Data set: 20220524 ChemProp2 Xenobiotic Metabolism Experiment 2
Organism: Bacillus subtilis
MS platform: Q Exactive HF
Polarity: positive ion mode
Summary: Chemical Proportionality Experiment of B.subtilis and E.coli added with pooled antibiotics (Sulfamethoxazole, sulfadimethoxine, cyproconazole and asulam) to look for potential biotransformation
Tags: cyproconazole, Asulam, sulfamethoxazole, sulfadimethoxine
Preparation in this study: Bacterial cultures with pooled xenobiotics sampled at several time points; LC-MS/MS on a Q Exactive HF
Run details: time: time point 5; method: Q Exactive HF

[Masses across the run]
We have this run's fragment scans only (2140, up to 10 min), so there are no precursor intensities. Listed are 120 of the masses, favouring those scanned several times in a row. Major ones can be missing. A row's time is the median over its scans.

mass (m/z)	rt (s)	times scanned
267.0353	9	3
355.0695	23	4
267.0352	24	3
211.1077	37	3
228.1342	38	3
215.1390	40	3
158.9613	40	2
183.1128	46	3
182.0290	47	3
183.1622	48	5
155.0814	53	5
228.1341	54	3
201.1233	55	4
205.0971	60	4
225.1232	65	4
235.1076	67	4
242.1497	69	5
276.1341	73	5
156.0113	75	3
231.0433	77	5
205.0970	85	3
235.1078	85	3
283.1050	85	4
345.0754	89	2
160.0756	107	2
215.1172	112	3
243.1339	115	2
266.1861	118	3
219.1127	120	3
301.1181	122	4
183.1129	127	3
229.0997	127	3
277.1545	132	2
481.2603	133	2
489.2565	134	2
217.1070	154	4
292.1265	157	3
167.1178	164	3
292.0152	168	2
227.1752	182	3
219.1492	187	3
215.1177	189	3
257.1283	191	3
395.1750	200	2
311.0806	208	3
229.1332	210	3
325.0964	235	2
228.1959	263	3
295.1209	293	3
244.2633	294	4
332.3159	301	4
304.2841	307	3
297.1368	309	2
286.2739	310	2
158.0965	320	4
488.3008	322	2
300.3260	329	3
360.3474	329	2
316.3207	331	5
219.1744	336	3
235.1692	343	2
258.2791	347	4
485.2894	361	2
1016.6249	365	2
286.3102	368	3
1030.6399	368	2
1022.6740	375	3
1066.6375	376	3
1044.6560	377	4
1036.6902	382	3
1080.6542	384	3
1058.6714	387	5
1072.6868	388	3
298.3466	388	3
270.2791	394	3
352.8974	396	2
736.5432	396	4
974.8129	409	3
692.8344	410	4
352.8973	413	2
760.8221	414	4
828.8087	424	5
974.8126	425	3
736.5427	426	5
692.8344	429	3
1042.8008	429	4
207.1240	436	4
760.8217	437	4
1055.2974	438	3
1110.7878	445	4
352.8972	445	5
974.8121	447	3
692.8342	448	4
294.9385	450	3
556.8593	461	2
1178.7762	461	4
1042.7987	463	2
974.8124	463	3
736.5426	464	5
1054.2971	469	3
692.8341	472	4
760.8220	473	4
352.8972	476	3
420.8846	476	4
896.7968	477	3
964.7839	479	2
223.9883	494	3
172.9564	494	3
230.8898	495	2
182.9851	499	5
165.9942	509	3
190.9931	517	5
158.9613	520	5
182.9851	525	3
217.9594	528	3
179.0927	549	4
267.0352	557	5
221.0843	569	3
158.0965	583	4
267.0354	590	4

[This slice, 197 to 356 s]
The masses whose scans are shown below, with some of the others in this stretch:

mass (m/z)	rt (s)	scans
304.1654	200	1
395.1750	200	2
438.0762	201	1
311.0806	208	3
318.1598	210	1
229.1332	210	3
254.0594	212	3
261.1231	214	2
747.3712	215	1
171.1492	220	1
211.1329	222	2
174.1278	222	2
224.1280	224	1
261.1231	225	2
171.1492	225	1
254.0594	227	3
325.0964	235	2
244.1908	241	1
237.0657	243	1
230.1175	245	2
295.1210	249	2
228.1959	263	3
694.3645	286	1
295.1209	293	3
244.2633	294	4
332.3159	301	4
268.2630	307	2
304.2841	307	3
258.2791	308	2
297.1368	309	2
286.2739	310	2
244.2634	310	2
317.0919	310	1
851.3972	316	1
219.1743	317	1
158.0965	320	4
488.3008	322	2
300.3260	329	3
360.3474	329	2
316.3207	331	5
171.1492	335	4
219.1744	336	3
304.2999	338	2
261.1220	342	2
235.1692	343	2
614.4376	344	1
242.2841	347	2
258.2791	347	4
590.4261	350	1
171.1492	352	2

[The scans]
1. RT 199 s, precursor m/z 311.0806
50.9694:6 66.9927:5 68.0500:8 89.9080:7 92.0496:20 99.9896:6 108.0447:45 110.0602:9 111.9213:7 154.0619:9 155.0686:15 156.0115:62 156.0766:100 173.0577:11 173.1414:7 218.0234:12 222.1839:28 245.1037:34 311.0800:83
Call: Neutral formula C12H14N4O4S ([M+H]+); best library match Sulfadimethoxine, SMILES COc1cc(NS(=O)(=O)c2ccc(N)cc2)nc(OC)n1. Ambiguous: Sulfadoxine (COc1ncnc(NS(=O)(=O)c2ccc(N)cc2)c1OC) fits too.
Annotated peaks: 68.0500: C4H6N+; 92.0496: C6H6N+; 108.0447: C6H6NO+; 110.0602: C6H8NO+; 154.0619: C6H8N3O2+; 155.0686: C6H9N3O2+•; 156.0115: C6H6NO2S+; 156.0766: C6H10N3O2+; 173.0577: C9H7N3O+•; 218.0234: C6H8N3O4S+; 245.1037: C12H13N4O2+; 311.0800: C12H15N4O4S+ (precursor)

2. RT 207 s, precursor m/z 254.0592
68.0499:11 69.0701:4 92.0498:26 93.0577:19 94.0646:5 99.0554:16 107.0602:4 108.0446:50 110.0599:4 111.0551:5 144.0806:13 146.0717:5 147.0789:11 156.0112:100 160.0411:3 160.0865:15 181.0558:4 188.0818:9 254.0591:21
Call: Likely formula C10H11N3O3S ([M+H]+, ion C10H12N3O3S+). Estimated probability 1.00. Likely class: Benzene and substituted derivatives.
Annotated peaks: 68.0499: C4H6N+; 92.0498: C6H6N+; 93.0577: C6H7N+•; 94.0646: C6H8N+; 99.0554: C4H7N2O+; 107.0602: C6H7N2+; 108.0446: C6H6NO+; 111.0551: C5H7N2O+; 146.0717: C8H8N3+; 147.0789: C8H9N3+•; 156.0112: C6H6NO2S+; 160.0865: C9H10N3+; 188.0818: C10H10N3O+; 254.0591: C10H12N3O3S+ (precursor)

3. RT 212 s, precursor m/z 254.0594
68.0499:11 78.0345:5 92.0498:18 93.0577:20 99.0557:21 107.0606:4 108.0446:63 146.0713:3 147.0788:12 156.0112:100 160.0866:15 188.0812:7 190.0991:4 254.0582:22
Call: Likely formula C10H11N3O3S ([M+H]+, ion C10H12N3O3S+). Estimated probability 1.00.
Annotated peaks: 68.0499: C4H6N+; 78.0345: C5H4N+; 92.0498: C6H6N+; 93.0577: C6H7N+•; 99.0557: C4H7N2O+; 108.0446: C6H6NO+; 147.0788: C8H9N3+•; 156.0112: C6H6NO2S+; 160.0866: C9H10N3+; 188.0812: C10H10N3O+; 254.0582: C10H12N3O3S+ (precursor)

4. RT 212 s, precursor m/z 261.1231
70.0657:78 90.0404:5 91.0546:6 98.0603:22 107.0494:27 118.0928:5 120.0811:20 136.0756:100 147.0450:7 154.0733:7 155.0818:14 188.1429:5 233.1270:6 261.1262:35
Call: Putatively cyclo(tyrosyl-prolyl) (C14H16N2O3, [M+H]+): C1(Cc2ccc(O)cc2)N=C(O)C2CCCN2C1=O.
Annotated peaks: 70.0657: C4H8N+ pyrrolinium (proline/pyrrolidine immonium); 98.0603: C5H8NO+; 107.0494: C7H7O+ hydroxybenzyl; 136.0756: C8H10NO+ tyrosine immonium; 147.0450: C9H7O2+; 155.0818: C7H11N2O2+ from *C1N=C(O)C2CCCN2C1=O; 261.1262: C14H17N2O3+ (precursor)

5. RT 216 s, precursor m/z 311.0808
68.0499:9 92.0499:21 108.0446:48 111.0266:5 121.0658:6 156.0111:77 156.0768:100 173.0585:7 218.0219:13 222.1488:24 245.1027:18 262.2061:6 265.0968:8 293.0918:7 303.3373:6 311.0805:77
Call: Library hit: Sulfadimethoxine; C12H14N4O4S; [M+H]+; COc1cc(NS(=O)(=O)c2ccc(N)cc2)nc(OC)n1. Ambiguous: Sulfadoxine (COc1ncnc(NS(=O)(=O)c2ccc(N)cc2)c1OC) fits too.
Annotated peaks: 92.0499: C6H6N+; 108.0446: C6H6NO+; 156.0111: C6H6NO2S+; 156.0768: C6H10N3O2+; 245.1027: C12H13N4O2+; 311.0805: C12H15N4O4S+ (precursor)

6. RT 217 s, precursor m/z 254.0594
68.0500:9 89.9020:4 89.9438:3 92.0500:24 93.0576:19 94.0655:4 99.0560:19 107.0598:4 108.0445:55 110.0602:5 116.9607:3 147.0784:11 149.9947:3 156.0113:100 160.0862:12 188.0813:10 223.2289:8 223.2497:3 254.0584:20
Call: Likely formula C10H11N3O3S ([M+H]+, ion C10H12N3O3S+). Estimated probability 1.00.
Annotated peaks: 68.0500: C4H6N+; 92.0500: C6H6N+; 93.0576: C6H7N+•; 99.0560: C4H7N2O+; 108.0445: C6H6NO+; 110.0602: C6H8NO+; 147.0784: C8H9N3+•; 156.0113: C6H6NO2S+; 160.0862: C9H10N3+; 188.0813: C10H10N3O+; 254.0584: C10H12N3O3S+ (precursor)

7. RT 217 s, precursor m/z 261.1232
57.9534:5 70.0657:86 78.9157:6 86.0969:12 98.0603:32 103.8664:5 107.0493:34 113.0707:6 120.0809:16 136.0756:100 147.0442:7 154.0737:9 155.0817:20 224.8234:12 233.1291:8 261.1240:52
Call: [M+H]+ of cyclo(tyrosyl-prolyl) (C14H16N2O3); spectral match. O=C1C(Cc2ccc(O)cc2)N=C(O)C2CCCN12.
Annotated peaks: 70.0657: C4H8N+ pyrrolinium (proline/pyrrolidine immonium); 98.0603: C5H8NO+; 107.0493: C7H7O+ hydroxybenzyl; 113.0707: C5H9N2O+; 136.0756: C8H10NO+ tyrosine immonium; 147.0442: C9H7O2+; 155.0817: C7H11N2O2+ from *C1N=C(O)C2CCCN2C1=O; 233.1291: C13H17N2O2+; 261.1240: C14H17N2O3+ (precursor)

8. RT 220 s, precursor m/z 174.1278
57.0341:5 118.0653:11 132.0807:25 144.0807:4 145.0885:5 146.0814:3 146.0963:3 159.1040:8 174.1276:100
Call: Neutral formula C12H15N ([M+H]+); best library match 2,2,4-Trimethyl-1,2-dihydroquinoline, SMILES CC1=CC(C)(C)Nc2ccccc21.
Annotated peaks: 118.0653: C8H8N+; 132.0807: C9H10N+; 144.0807: C10H10N+; 145.0885: C10H11N+•; 159.1040: C11H13N+•; 174.1276: C12H16N+ (precursor)

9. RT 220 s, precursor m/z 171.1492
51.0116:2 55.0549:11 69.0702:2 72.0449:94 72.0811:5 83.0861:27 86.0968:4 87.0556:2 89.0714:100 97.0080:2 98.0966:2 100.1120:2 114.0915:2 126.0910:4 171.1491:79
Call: Likely formula C9H18N2O ([M+H]+, ion C9H19N2O+). Estimated probability 0.94.
Annotated peaks: 55.0549: C4H7+; 72.0449: C3H6NO+; 72.0811: C4H10N+; 83.0861: C6H11+; 89.0714: C3H9N2O+; 171.1491: C9H19N2O+ (precursor)
Chance of each structure for C9H18N2O [M+H]+: 3-Cyclohexyl-1,1-dimethylurea, CN(C)C(=O)NC1CCCCC1 (0.38); not listed (0.62)

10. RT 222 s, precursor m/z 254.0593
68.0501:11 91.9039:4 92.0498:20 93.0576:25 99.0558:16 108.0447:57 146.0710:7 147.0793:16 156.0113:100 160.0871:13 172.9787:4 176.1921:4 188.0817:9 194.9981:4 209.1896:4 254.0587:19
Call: Likely formula C10H11N3O3S ([M+H]+, ion C10H12N3O3S+). Estimated probability 1.00.
Annotated peaks: 68.0501: C4H6N+; 92.0498: C6H6N+; 93.0576: C6H7N+•; 99.0558: C4H7N2O+; 108.0447: C6H6NO+; 146.0710: C8H8N3+; 147.0793: C8H9N3+•; 156.0113: C6H6NO2S+; 160.0871: C9H10N3+; 188.0817: C10H10N3O+; 254.0587: C10H12N3O3S+ (precursor)

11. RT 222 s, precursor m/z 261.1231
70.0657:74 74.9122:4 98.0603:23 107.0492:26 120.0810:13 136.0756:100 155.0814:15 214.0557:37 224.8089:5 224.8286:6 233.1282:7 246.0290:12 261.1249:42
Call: [M+H]+ of C14H16N2O3: cyclo(tyrosyl-prolyl), O=C1NC(Cc2ccc(O)cc2)C(=O)N2CCCC12, or an isomer much like it. Estimated probability 1.00.
Annotated peaks: 70.0657: C4H8N+; 98.0603: C5H8NO+; 107.0492: C7H7O+; 120.0810: C8H10N+; 136.0756: C8H10NO+; 155.0814: C7H11N2O2+; 233.1282: C13H17N2O2+; 261.1249: C14H17N2O3+ (precursor)

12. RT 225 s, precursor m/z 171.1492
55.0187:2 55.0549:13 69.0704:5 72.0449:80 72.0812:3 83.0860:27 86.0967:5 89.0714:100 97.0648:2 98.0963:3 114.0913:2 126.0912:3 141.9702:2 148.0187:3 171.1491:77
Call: Likely formula C9H18N2O ([M+H]+, ion C9H19N2O+). Estimated probability 0.94.
Annotated peaks: 55.0549: C4H7+; 69.0704: C5H9+; 72.0449: C3H6NO+; 83.0860: C6H11+; 86.0967: C5H12N+; 89.0714: C3H9N2O+; 171.1491: C9H19N2O+ (precursor)
Chance of each structure for C9H18N2O [M+H]+: 3-Cyclohexyl-1,1-dimethylurea, CN(C)C(=O)NC1CCCCC1 (0.38); not listed (0.62)

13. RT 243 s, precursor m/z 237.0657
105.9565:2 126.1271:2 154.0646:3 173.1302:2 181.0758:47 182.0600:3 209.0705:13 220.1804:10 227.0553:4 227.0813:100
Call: The ion is C14H9N2O2+. Much of the strong signal is not assigned to this ion.

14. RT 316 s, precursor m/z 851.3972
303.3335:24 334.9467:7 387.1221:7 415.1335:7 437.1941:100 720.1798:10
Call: Best ion formula, uncertain: C48H60NaO12+. Estimated probability 0.65.
Annotated peaks: 387.1221: C24H19O5+; 415.1335: C29H19O3+; 437.1941: C24H30NaO6+

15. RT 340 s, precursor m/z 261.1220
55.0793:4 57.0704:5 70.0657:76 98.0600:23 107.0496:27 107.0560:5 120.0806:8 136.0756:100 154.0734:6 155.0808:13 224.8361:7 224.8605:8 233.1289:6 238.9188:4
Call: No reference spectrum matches. Formula: undetermined. By mass alone: 136.0756 C8H10NO+, 120.0806 C8H10N+, 107.0496 C7H7O+, 98.0600 C5H8NO+, 57.0704 C4H9+. Often a marker: 136.0756 (tyrosine immonium); isomers are possible.

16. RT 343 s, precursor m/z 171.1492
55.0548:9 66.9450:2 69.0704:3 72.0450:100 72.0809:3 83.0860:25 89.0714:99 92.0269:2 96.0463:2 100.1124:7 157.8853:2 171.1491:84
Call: Likely formula C9H18N2O ([M+H]+, ion C9H19N2O+). Estimated probability 0.90.
Annotated peaks: 55.0548: C4H7+; 72.0450: C3H6NO+; 83.0860: C6H11+; 89.0714: C3H9N2O+; 100.1124: C6H14N+; 171.1491: C9H19N2O+ (precursor)
Chance of each structure for C9H18N2O [M+H]+: 3-Cyclohexyl-1,1-dimethylurea, CN(C)C(=O)NC1CCCCC1 (0.28); not listed (0.72)

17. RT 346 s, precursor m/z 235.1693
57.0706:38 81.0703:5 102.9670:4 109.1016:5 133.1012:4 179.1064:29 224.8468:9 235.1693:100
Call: Likely 3,5-Ditert-butyl-4-hydroxybenzaldehyde, CC(C)(C)c1cc(C=O)cc(C(C)(C)C)c1O (C15H22O2, [M+H]+). Estimated probability 0.85.
Annotated peaks: 57.0706: C4H9+ from *C(C)(C)C; 81.0703: C6H9+; 109.1016: C8H13+; 133.1012: C10H13+; 179.1064: C11H15O2+ from *c1cc(C=O)cc(C(C)(C)C)c1O; 235.1693: C15H23O2+ (precursor)
Chance of each structure for C15H22O2 [M+H]+: 3,5-Ditert-butyl-4-hydroxybenzaldehyde, CC(C)(C)c1cc(C=O)cc(C(C)(C)C)c1O (0.85); 3,5-Di-tert-butylsalicylaldehyde, CC(C)(C)c1cc(C=O)c(O)c(C(C)(C)C)c1 (0.06); not listed (0.09)

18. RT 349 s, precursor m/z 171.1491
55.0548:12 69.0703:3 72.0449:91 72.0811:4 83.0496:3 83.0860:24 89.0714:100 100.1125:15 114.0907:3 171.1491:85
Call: Likely formula C9H18N2O ([M+H]+, ion C9H19N2O+). Estimated probability 0.89.
Annotated peaks: 55.0548: C4H7+; 72.0449: C3H6NO+; 72.0811: C4H10N+; 83.0860: C6H11+; 89.0714: C3H9N2O+; 100.1125: C6H14N+; 171.1491: C9H19N2O+ (precursor)
Chance of each structure for C9H18N2O [M+H]+: 3-Cyclohexyl-1,1-dimethylurea, CN(C)C(=O)NC1CCCCC1 (0.28); not listed (0.72)

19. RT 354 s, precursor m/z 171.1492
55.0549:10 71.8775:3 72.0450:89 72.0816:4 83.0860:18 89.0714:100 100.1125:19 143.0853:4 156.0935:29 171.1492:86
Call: Likely formula C9H18N2O ([M+H]+, ion C9H19N2O+). Estimated probability 0.88.
Annotated peaks: 55.0549: C4H7+; 72.0450: C3H6NO+; 72.0816: C4H10N+; 83.0860: C6H11+; 89.0714: C3H9N2O+; 100.1125: C6H14N+; 171.1492: C9H19N2O+ (precursor)
Chance of each structure for C9H18N2O [M+H]+: 3-Cyclohexyl-1,1-dimethylurea, CN(C)C(=O)NC1CCCCC1 (0.27); not listed (0.73)

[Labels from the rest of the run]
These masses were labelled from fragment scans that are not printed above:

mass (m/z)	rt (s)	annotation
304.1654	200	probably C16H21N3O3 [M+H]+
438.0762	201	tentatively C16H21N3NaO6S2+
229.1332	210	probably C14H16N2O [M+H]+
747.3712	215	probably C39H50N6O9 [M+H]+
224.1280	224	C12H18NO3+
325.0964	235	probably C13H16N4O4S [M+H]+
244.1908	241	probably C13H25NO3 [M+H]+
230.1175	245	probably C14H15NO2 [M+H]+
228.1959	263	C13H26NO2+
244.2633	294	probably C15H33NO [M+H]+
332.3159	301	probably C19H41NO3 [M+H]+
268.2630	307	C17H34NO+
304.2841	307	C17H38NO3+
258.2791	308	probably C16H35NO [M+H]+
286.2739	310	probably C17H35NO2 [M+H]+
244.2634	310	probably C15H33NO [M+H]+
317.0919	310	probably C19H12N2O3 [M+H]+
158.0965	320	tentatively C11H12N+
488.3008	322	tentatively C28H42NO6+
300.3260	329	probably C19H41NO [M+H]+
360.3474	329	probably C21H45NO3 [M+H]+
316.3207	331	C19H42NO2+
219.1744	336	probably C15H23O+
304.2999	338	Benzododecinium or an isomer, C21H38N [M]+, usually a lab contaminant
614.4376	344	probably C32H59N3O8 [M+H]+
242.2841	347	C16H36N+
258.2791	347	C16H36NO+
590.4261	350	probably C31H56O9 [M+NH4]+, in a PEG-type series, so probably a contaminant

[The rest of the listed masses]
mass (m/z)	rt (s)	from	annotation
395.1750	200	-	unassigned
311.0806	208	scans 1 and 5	putatively Sulfadimethoxine or an isomer, C12H14N4O4S [M+H]+, often an added standard
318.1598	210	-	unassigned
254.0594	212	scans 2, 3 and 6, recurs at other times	probably C10H11N3O3S [M+H]+ (perhaps background, or a peak's tail)
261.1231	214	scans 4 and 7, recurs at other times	putatively cyclo(tyrosyl-prolyl), C14H16N2O3 [M+H]+ (perhaps background, or a peak's tail)
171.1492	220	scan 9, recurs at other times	probably C9H18N2O [M+H]+ (perhaps background, or a peak's tail)
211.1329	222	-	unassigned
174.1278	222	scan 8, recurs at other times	putatively 2,2,4-Trimethyl-1,2-dihydroquinoline, C12H15N [M+H]+, usually a lab contaminant (perhaps background, or a peak's tail)
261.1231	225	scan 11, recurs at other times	cyclo(tyrosyl-prolyl) or an isomer, C14H16N2O3 [M+H]+ (perhaps background, or a peak's tail)
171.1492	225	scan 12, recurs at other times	probably C9H18N2O [M+H]+ (perhaps background, or a peak's tail)
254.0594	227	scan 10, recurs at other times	probably C10H11N3O3S [M+H]+ (perhaps background, or a peak's tail)
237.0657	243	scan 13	probably C14H9N2O2+ (the spectrum may be mixed)
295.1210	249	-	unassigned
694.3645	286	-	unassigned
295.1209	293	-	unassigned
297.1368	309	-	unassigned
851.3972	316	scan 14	tentatively C48H60NaO12+
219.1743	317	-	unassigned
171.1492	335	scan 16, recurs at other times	probably C9H18N2O [M+H]+ (perhaps background, or a peak's tail)
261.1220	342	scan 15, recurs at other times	unassigned (perhaps background, or a peak's tail)
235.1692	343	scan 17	likely 3,5-Ditert-butyl-4-hydroxybenzaldehyde, C15H22O2 [M+H]+, usually a lab contaminant
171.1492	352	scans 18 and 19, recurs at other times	probably C9H18N2O [M+H]+ (perhaps background, or a peak's tail)